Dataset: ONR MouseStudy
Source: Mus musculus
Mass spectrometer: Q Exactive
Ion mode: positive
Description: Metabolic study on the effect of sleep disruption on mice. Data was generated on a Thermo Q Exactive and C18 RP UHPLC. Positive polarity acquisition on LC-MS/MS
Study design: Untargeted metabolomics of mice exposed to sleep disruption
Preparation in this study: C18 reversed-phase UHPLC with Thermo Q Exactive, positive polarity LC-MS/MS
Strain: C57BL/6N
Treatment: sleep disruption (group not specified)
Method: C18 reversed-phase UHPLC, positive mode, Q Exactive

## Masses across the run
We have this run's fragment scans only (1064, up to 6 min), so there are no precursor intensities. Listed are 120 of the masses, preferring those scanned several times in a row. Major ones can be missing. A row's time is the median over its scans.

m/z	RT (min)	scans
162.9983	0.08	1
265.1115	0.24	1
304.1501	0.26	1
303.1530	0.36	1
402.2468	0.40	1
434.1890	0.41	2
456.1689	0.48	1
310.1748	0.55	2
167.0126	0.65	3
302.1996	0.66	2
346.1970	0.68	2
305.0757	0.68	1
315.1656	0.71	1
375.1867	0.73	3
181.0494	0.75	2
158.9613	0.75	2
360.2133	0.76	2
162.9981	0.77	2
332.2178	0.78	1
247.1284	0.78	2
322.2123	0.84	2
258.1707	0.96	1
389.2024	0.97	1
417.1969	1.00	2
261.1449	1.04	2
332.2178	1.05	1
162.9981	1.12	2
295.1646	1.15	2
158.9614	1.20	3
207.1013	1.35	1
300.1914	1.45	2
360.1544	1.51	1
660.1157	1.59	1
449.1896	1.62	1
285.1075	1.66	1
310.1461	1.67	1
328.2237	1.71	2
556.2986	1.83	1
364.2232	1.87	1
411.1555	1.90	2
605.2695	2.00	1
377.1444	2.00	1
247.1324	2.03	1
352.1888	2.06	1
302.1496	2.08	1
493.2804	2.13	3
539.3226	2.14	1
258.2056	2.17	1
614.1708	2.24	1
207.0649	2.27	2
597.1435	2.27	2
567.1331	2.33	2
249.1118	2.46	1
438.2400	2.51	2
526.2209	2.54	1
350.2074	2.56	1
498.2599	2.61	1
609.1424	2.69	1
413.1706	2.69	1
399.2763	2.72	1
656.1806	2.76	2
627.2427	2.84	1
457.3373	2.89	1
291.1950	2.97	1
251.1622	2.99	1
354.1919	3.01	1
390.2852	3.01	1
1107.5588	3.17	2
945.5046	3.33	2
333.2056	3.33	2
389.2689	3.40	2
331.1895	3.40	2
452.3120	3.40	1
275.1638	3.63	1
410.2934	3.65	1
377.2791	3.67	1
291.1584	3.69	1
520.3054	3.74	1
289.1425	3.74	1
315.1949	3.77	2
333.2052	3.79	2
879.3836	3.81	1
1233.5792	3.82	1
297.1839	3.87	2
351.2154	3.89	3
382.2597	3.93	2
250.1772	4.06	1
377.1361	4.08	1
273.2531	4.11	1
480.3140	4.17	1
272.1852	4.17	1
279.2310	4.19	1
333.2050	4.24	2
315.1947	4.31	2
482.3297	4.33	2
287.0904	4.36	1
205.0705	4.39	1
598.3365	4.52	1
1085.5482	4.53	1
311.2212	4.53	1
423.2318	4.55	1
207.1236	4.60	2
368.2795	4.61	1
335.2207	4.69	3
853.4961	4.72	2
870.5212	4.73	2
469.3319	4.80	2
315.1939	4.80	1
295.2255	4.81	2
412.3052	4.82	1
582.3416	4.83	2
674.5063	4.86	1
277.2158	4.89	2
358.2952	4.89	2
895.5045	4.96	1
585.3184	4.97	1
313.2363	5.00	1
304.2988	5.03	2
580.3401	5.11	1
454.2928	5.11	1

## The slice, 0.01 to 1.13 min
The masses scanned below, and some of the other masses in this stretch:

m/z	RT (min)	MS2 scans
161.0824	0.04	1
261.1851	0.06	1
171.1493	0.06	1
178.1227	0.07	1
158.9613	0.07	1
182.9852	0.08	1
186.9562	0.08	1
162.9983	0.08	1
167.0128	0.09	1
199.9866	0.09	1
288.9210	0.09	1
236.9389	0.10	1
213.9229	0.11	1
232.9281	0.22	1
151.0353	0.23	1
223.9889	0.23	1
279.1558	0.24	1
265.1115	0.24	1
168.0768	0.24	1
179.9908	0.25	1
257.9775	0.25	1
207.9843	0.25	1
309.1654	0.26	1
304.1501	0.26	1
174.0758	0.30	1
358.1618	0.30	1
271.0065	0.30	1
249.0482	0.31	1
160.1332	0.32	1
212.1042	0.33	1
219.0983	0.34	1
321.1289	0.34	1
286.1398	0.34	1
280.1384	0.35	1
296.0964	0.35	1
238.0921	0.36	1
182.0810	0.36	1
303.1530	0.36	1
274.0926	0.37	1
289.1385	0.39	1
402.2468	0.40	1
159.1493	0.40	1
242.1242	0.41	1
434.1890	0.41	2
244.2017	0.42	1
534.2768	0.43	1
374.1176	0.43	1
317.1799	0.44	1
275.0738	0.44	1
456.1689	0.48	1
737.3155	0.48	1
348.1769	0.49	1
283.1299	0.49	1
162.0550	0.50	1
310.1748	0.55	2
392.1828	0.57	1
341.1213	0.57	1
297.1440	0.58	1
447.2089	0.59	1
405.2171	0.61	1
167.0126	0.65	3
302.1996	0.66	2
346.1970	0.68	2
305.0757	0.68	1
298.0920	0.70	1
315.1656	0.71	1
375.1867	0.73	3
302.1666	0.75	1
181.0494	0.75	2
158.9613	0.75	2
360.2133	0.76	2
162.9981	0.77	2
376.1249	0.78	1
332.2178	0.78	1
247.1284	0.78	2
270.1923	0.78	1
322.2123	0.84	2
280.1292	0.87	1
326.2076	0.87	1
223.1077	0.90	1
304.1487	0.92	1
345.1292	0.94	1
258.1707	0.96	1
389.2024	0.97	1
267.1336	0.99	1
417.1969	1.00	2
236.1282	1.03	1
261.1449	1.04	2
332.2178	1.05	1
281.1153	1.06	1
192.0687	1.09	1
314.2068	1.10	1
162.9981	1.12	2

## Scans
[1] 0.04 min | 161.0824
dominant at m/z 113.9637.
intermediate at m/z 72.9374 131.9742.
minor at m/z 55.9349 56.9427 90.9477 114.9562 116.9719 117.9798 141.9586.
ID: Reads as inorganic or metal-containing ion.

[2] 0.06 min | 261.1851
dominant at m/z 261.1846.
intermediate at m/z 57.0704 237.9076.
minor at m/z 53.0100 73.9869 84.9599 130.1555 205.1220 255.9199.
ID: Tentative composition C17H25O2+. A better scan would help confirm this.

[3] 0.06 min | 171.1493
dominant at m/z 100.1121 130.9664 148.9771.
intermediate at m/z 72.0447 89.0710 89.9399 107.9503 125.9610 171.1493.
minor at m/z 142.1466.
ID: C9H19N2O+; most likely C9H18N2O as [M+H]+. No structure assigned. Much of the strong signal is not assigned to this ion.

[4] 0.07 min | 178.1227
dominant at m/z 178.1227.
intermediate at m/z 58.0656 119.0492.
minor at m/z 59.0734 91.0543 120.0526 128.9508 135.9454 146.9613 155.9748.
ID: [M]+ of C11H16NO, probably trimethyl(phenacyl)azanium, C[N+](C)(C)CC(=O)c1ccccc1. A better scan would help confirm this.
Peak assignments: 58.0656 C3H8N+ dimethyliminium; 91.0543 C7H7+ loss of C4H9NO; 119.0492 C8H7O+ from *CC(=O)c1ccccc1; 178.1227 C11H16NO+ precursor
Candidates for C11H16NO [M]+, with the chance of each: 0.72 trimethyl(phenacyl)azanium, C[N+](C)(C)CC(=O)c1ccccc1; 0.28 something else

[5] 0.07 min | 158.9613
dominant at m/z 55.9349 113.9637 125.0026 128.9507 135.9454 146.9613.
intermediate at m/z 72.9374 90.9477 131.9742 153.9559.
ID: Reads as salt cluster ion.

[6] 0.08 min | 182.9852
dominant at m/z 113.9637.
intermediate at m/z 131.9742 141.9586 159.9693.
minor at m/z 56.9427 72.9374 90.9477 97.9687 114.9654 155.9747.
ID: Reads as inorganic or metal-containing ion.

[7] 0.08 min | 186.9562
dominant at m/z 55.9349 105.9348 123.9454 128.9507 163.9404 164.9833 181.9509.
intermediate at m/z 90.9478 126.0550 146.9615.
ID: Reads as inorganic or metal-containing ion.

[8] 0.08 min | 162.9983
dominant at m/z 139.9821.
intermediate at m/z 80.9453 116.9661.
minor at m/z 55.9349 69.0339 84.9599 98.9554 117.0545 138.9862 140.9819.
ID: Reads as inorganic or metal-containing ion.

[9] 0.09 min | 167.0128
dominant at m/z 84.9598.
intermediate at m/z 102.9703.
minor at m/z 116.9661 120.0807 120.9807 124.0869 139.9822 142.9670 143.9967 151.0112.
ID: Likely calcium adduct ion: CaC5H7N2O2+.

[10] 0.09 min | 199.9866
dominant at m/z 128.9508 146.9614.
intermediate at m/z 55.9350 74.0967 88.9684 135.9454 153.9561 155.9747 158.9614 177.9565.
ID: Reads as inorganic or metal-containing ion.

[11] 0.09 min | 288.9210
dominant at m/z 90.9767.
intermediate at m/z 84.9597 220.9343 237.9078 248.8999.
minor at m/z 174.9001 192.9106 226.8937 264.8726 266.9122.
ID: Reads as inorganic or metal-containing ion.

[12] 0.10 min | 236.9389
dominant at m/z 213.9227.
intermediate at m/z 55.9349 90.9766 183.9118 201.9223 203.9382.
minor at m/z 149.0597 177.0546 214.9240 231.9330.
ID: Reads as inorganic or metal-containing ion.

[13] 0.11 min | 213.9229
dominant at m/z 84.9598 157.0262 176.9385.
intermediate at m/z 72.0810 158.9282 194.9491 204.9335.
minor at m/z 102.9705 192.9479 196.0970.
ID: Reads as inorganic or metal-containing ion.

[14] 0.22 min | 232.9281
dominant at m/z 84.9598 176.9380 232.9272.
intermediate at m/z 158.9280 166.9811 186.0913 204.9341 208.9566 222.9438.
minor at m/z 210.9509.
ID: Reads as inorganic or metal-containing ion.

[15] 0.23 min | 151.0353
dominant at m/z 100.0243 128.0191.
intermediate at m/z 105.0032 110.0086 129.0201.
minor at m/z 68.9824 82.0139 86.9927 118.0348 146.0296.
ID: Likely magnesium adduct ion: MgC5H7N2O2+.

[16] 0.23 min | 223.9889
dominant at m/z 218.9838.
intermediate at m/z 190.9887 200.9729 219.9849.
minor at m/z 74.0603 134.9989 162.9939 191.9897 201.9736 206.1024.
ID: Reads as metal adduct ion.

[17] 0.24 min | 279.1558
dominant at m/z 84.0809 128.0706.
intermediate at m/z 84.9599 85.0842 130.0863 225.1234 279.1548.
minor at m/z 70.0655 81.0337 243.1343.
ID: C11H23N2O6+; most likely C11H22N2O6 as [M+H]+. No structure assigned.
Peak assignments: 70.0655 C4H8N+; 81.0337 C5H5O+; 84.0809 C5H10N+ loss of C6H13NO6; 128.0706 C6H10NO2+ loss of C5H13NO4; 130.0863 C6H12NO2+ loss of C5H11NO4; 225.1234 C11H17N2O3+ loss of 3 H2O; 243.1343 C11H19N2O4+ loss of 2 H2O; 279.1548 C11H23N2O6+ precursor
Candidates for C11H22N2O6 [M+H]+, with the chance of each: 0.15 NC(CCCCNCC(=O)C(O)C(O)CO)C(=O)O; 0.85 something else

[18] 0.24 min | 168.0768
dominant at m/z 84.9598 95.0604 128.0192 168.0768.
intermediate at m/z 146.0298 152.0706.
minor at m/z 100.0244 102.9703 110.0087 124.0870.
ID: [M+H]+ of C7H9N3O2, probably Spinacine, O=C(O)C1Cc2[nH]cnc2CN1. Much of the strong signal is not assigned to this ion.

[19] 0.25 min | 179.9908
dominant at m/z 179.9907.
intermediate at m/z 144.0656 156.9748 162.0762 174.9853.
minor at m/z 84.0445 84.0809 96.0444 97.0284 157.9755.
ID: Tentative composition C5H3NNaO5+. Possibly formed in the source. Much of the strong signal is not assigned to this ion.

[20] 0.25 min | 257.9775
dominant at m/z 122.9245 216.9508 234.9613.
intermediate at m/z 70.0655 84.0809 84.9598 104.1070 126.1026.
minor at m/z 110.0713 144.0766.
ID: Reads as inorganic or metal-containing ion. A better scan would help confirm this.

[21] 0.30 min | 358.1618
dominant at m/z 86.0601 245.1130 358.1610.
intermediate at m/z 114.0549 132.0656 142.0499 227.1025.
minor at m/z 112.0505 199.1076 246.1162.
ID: C15H24N3O7+; most likely C15H23N3O7 as [M+H]+. No structure assigned. Class: Carboxylic acids and derivatives.
Peak assignments: 86.0601 C4H8NO+; 112.0505 C4H6N3O+; 114.0549 C5H8NO2+; 132.0656 C5H10NO3+; 142.0499 C6H8NO3+; 199.1076 C9H15N2O3+ loss of C6H9NO4; 227.1025 C10H15N2O4+ loss of C5H9NO3; 245.1130 C10H17N2O5+ loss of C5H7NO2; 358.1610 C15H24N3O7+ precursor
Candidates for C15H23N3O7 [M+H]+, with the chance of each: 0.23 O=C(O)C1CC(O)CN1C(=O)C1CC(O)CN1C(=O)C1CC(O)CN1; 0.04 CCC(=O)NCC(=O)N1CC(O)CC1C(=O)N1CC(O)CC1C(=O)O (in silico); 0.73 something else

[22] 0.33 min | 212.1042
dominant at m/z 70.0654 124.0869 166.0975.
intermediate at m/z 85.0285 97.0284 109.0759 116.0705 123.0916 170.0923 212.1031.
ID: C9H14N3O3+; most likely C9H13N3O3 as [M+H]+. No structure assigned. Class: Carboxylic acids and derivatives.
Peak assignments: 70.0654 C4H8N+ loss of C5H6N2O3; 85.0285 C4H5O2+ loss of C5H9N3O; 97.0284 C5H5O2+ loss of C4H9N3O; 109.0759 C6H9N2+ loss of C3H5NO3; 116.0705 C5H10NO2+ loss of C4H4N2O; 123.0916 C7H11N2+ loss of C2H3NO3; 124.0869 C6H10N3+ loss of C3H4O3; 166.0975 C8H12N3O+ loss of CH2O2; 170.0923 C7H12N3O2+ loss of C2H2O; 212.1031 C9H14N3O3+ precursor

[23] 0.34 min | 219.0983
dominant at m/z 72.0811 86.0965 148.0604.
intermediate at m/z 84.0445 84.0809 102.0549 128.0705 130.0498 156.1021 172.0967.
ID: C8H15N2O5+; most likely C8H14N2O5 as [M+H]+. No structure assigned.
Peak assignments: 72.0811 C4H10N+ loss of C4H5NO5; 84.0445 C4H6NO+ loss of C4H9NO4; 84.0809 C5H10N+ loss of C3H5NO5; 86.0965 C5H12N+ loss of C3H3NO5; 102.0549 C4H8NO2+ loss of C4H7NO3; 128.0705 C6H10NO2+ loss of C2H5NO3; 130.0498 C5H8NO3+ loss of C3H7NO2; 148.0604 C5H10NO4+ loss of C3H5NO
Candidates for C8H14N2O5 [M+H]+, with the chance of each: 0.43 Alanine glutamate, CC(N)C(=O)NC(CCC(=O)O)C(=O)O; 0.03 N-lactoylglutamine, CC(O)C(=O)NC(CCC(N)=O)C(=O)O; 0.54 something else

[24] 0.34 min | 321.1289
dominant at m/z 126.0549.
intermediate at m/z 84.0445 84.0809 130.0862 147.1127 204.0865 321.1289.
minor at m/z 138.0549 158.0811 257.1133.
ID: C12H21N2O8+; most likely C12H20N2O8 as [M+H]+. No structure assigned.
Peak assignments: 84.0445 C4H6NO+; 84.0809 C5H10N+; 126.0549 C6H8NO2+ loss of C6H13NO6; 130.0862 C6H12NO2+ loss of C6H9NO6; 138.0549 C7H8NO2+ loss of C5H13NO6; 147.1127 C6H15N2O2+ loss of C6H6O6; 158.0811 C7H12NO3+ loss of C5H9NO5; 204.0865 C8H14NO5+ loss of C4H7NO3; 257.1133 C11H17N2O5+ loss of CH2O2 + H2O; 321.1289 C12H21N2O8+ precursor

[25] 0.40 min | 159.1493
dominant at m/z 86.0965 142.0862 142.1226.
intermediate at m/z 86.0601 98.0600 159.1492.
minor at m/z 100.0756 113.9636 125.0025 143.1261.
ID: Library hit: C3:0 Cadaverine; C8H18N2O; [M+H]+; CCC(=O)NCCCCCN.
Peak assignments: 86.0601 C4H8NO+ from *CNC(=O)CC; 86.0965 C5H12N+ from *CCCCCN; 100.0756 C5H10NO+ from *CCNC(=O)CC; 142.1226 C8H16NO+ loss of NH3; 159.1492 C8H19N2O+ precursor

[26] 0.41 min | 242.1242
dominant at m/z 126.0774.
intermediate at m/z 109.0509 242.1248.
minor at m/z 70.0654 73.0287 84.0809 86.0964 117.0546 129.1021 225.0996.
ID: C9H16N5O3+; most likely C9H15N5O3 as [M+H]+. No structure assigned.
Peak assignments: 70.0654 C4H8N+ loss of C5H8N4O3; 73.0287 C3H5O2+ loss of C6H11N5O; 84.0809 C5H10N+ loss of C4H6N4O3; 86.0964 C5H12N+ loss of C4H4N4O3; 109.0509 C4H5N4+ loss of C5H11NO3; 117.0546 C5H9O3+ loss of C4H7N5; 129.1021 C6H13N2O+ loss of C3H3N3O2; 225.0996 C9H13N4O3+ loss of NH3; 242.1248 C9H16N5O3+ precursor
Candidates for C9H15N5O3 [M+H]+, with the chance of each: 0.08 N=C(N)c1ncn(C2CC(O)C(CO)O2)c1N; 0.06 CC1OC(n2cnc(C(=N)N)c2N)C(O)C1O (in silico); 0.86 something else

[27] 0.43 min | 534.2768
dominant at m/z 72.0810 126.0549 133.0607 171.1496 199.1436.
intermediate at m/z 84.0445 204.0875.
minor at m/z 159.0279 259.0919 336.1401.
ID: C22H40N5O10+; most likely C22H39N5O10 as [M+H]+. No structure assigned.
Peak assignments: 72.0810 C4H10N+; 84.0445 C4H6NO+; 126.0549 C6H8NO2+; 133.0607 C4H9N2O3+; 159.0279 C6H7O5+; 171.1496 C9H19N2O+; 199.1436 C10H19N2O2+; 259.0919 C10H15N2O6+; 336.1401 C12H22N3O8+ loss of C10H18N2O2
Candidates for C22H39N5O10 [M+H]+, with the chance of each: 0.11 CC(=O)NC1C(NC(=O)CC(NC(=O)C(NC(=O)C(N)C(C)C)C(C)C)C(=O)O)OC(CO)C(O)C1O (in silico); 0.89 something else

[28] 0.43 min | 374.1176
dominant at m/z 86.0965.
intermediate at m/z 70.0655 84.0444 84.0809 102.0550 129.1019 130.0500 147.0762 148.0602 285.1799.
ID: C14H20N3O9+; most likely C14H19N3O9 as [M+H]+. No structure assigned.
Peak assignments: 70.0655 C4H8N+; 84.0444 C4H6NO+; 84.0809 C5H10N+; 86.0965 C5H12N+; 102.0550 C4H8NO2+; 129.1019 C6H13N2O+; 130.0500 C5H8NO3+; 147.0762 C5H11N2O3+; 148.0602 C5H10NO4+

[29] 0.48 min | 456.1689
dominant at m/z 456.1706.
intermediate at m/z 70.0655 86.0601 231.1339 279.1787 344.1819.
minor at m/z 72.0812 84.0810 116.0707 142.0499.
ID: C17H31N5NaO4S2+; most likely C17H31N5O4S2 as [M+Na]+. No structure assigned. This ion alone may not settle the call.
Peak assignments: 70.0655 C4H8N+; 72.0812 C4H10N+; 84.0810 C5H10N+; 86.0601 C4H8NO+; 116.0707 C5H10NO2+; 142.0499 C6H8NO3+; 279.1787 C12H24N4NaO2+ loss of C5H7NO2S2; 456.1706 C17H31N5NaO4S2+ precursor

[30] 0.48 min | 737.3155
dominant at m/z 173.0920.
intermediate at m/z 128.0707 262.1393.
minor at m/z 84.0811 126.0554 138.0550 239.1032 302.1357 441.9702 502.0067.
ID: Tentatively CC(=O)NC1C(O)OC(CO)C(O)C1OC(C)C(=O)NC(C)C(=O)NC(CCC(=O)NC(CCCC(N)C(=O)O)C(=O)NC(C)C(=O)O)C(=O)O or a related isomer (C29H48N6O16, [M+H]+).
Peak assignments: 84.0811 C5H10N+; 126.0554 C6H8NO2+; 128.0707 C6H10NO2+; 138.0550 C7H8NO2+; 173.0920 C7H13N2O3+; 262.1393 C10H20N3O5+; 302.1357 C12H20N3O6+

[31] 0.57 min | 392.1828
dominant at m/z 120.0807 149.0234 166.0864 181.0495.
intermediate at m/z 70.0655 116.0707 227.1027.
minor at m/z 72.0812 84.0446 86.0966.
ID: C19H26N3O6+; most likely C19H25N3O6 as [M+H]+. No structure assigned.
Peak assignments: 70.0655 C4H8N+; 72.0812 C4H10N+; 84.0446 C4H6NO+; 86.0966 C5H12N+; 116.0707 C5H10NO2+; 120.0807 C8H10N+; 149.0234 C8H5O3+; 166.0864 C9H12NO2+; 181.0495 C9H9O4+; 227.1027 C10H15N2O4+ loss of C9H11NO2
Candidates for C19H25N3O6 [M+H]+, with the chance of each: 0.10 Glu-Phe-Pro, NC(CCC(=O)O)C(=O)NC(Cc1ccccc1)C(=O)N1CCCC1C(=O)O; 0.90 something else

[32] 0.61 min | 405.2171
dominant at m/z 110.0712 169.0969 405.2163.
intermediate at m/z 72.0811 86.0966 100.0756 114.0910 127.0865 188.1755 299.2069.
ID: Low-mass fragments fit 86.0966 C5H12N+, 72.0811 C4H10N+. Often a marker: 86.0966 (leucine or isoleucine immonium); isomers are possible. No confident formula. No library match.

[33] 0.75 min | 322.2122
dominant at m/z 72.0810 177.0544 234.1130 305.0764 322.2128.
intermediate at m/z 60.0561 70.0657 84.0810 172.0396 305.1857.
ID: C17H28N3O3+; most likely C17H27N3O3 as [M+H]+. No structure assigned.
Peak assignments: 70.0657 C4H8N+; 72.0810 C4H10N+; 84.0810 C5H10N+; 172.0396 C10H6NO2+; 177.0544 C10H9O3+ loss of C7H19N3; 234.1130 C13H16NO3+ loss of C4H12N2; 305.1857 C17H25N2O3+ loss of NH3; 322.2128 C17H28N3O3+ precursor
Candidates for C17H27N3O3 [M+H]+, with the chance of each: 0.22 COc1cc(C=CC(=O)NCCCCNCCCN)ccc1O; 0.11 COc1cc(C=CC(=O)NCCCNCCCCN)ccc1O (in silico); 0.67 something else

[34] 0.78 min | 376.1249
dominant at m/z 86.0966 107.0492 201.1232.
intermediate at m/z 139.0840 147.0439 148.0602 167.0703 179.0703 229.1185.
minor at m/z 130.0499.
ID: Low-mass fragments fit 130.0499 C5H8NO3+, 86.0966 C5H12N+. Often a marker: 86.0966 (leucine or isoleucine immonium); isomers are possible. No confident formula. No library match.

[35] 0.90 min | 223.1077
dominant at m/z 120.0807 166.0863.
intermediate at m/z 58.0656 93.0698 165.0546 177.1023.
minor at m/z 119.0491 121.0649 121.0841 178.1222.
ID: C11H15N2O3+; most likely C11H14N2O3 as [M+H]+. No structure assigned.
Peak assignments: 58.0656 C3H8N+ loss of C8H7NO3; 93.0698 C7H9+ loss of C4H6N2O3; 119.0491 C8H7O+ loss of C3H8N2O2; 120.0807 C8H10N+ loss of C3H5NO3; 121.0649 C8H9O+ loss of C3H6N2O2; 165.0546 C9H9O3+ loss of C2H6N2; 166.0863 C9H12NO2+ loss of C2H3NO; 177.1023 C10H13N2O+ loss of CH2O2
Candidates for C11H14N2O3 [M+H]+, with the chance of each: 0.11 Glycyl-phenylalanine, NCC(=O)NC(Cc1ccccc1)C(=O)O; 0.89 something else

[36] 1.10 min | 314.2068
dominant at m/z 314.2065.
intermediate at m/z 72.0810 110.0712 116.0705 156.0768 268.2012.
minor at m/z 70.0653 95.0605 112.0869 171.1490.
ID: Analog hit: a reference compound | CCCCCCCCC(=O)NC(Cc1c[nH]cn1)C(=O)O | [M+H]+ | delta +18.0106 | +H2O. 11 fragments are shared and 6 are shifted. Ion formula C15H28N3O4+. The scaffold is a hypothesis.
Peak assignments: 70.0653 C4H8N+; 72.0810 C4H10N+; 95.0605 C5H7N2+; 110.0712 C5H8N3+; 112.0869 C5H10N3+; 116.0705 C5H10NO2+ loss of C10H18N2O2; 156.0768 C6H10N3O2+ loss of C9H18O2; 268.2012 C14H26N3O2+ loss of CH2O2; 314.2065 C15H28N3O4+ precursor

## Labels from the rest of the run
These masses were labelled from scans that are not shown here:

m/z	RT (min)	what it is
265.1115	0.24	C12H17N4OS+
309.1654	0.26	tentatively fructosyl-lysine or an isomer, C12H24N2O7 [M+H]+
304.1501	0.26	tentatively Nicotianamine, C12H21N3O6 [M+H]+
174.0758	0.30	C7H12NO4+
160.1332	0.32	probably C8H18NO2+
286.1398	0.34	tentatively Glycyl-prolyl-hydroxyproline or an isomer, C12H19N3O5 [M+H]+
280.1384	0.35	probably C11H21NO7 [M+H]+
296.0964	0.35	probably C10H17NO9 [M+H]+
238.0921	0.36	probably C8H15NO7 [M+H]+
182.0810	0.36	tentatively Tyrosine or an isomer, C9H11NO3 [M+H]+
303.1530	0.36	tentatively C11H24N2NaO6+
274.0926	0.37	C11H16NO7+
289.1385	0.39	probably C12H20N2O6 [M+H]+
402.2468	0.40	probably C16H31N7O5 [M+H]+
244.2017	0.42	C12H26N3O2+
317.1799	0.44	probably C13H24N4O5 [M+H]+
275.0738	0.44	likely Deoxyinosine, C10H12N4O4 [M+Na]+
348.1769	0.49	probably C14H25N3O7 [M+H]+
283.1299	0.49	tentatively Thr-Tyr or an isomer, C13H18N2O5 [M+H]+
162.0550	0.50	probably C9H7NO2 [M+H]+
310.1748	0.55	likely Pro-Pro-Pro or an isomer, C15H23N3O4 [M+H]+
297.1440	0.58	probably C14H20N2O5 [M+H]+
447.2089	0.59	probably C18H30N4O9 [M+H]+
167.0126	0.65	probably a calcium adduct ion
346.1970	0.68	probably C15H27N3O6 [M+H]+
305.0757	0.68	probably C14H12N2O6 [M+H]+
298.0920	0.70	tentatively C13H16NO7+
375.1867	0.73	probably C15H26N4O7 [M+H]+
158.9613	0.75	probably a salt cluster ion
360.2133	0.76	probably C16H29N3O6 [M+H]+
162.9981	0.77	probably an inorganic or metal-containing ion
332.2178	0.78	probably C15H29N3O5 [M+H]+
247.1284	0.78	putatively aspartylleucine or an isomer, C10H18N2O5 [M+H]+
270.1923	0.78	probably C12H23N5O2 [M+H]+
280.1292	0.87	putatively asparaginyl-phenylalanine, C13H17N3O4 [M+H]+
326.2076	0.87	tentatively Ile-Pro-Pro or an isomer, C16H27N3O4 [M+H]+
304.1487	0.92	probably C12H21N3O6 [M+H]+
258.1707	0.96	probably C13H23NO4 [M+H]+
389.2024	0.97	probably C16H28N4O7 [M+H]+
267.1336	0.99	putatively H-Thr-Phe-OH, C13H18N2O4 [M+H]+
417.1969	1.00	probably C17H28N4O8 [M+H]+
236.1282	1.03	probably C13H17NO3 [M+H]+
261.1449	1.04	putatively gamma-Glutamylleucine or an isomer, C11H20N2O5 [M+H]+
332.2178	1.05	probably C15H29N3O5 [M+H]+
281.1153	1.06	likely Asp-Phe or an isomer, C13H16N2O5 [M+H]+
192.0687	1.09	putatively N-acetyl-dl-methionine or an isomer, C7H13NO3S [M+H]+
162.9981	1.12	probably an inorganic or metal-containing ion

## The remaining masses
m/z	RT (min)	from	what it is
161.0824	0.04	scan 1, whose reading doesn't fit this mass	unknown
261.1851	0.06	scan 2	tentatively C17H25O2+
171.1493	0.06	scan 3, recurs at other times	probably C9H18N2O [M+H]+ (the spectrum may be mixed) (perhaps background, or a peak's tail)
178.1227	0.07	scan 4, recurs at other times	likely trimethyl(phenacyl)azanium, C11H16NO [M]+ (perhaps background, or a peak's tail)
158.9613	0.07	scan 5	probably a salt cluster ion
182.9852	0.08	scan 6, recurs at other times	probably an inorganic or metal-containing ion (perhaps background, or a peak's tail)
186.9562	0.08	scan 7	probably an inorganic or metal-containing ion
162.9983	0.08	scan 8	probably an inorganic or metal-containing ion
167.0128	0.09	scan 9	probably a calcium adduct ion
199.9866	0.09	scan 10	probably an inorganic or metal-containing ion
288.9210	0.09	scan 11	probably an inorganic or metal-containing ion
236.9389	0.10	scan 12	probably an inorganic or metal-containing ion
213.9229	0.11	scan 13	probably an inorganic or metal-containing ion
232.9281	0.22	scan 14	probably an inorganic or metal-containing ion
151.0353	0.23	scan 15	probably a magnesium adduct ion
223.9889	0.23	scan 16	probably a metal adduct ion
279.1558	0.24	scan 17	probably C11H22N2O6 [M+H]+
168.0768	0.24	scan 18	likely Spinacine, C7H9N3O2 [M+H]+ (the spectrum may be mixed)
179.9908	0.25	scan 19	tentatively C5H3NNaO5+ (the spectrum may be mixed)
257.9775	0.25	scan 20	probably an inorganic or metal-containing ion
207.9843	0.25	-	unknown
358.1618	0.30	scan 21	probably C15H23N3O7 [M+H]+
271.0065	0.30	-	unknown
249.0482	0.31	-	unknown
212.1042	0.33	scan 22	probably C9H13N3O3 [M+H]+
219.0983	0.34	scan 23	probably C8H14N2O5 [M+H]+
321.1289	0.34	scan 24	probably C12H20N2O8 [M+H]+
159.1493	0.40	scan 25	putatively C3:0 Cadaverine, C8H18N2O [M+H]+
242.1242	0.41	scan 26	probably C9H15N5O3 [M+H]+
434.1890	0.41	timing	probably [M+H]+ of the molecule that gives 456.1689 (C17H31N5O4S2)
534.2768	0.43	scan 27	probably C22H39N5O10 [M+H]+
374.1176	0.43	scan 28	probably C14H19N3O9 [M+H]+
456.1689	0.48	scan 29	probably C17H31N5O4S2 [M+Na]+
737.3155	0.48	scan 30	tentatively CC(=O)NC1C(O)OC(CO)C(O)C1OC(C)C(=O)NC(C)C(=O)NC(CCC(=O)NC(CCCC(N)C(=O)O)C(=O)NC(C)C(=O)O)C(=O)O or an isomer, C29H48N6O16 [M+H]+
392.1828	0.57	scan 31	probably C19H25N3O6 [M+H]+
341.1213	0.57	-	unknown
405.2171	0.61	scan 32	unknown
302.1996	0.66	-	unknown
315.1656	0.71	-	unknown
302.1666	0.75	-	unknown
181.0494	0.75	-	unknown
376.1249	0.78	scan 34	unknown
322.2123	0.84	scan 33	probably C17H27N3O3 [M+H]+
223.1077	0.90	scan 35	probably C11H14N2O3 [M+H]+
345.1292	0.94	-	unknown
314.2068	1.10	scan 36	C15H28N3O4+

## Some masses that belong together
- At 0.48 min, 2 masses probably come from one molecule, C17H31N5O4S2: 456.1689 [M+Na]+ and 434.1890 [M+H]+.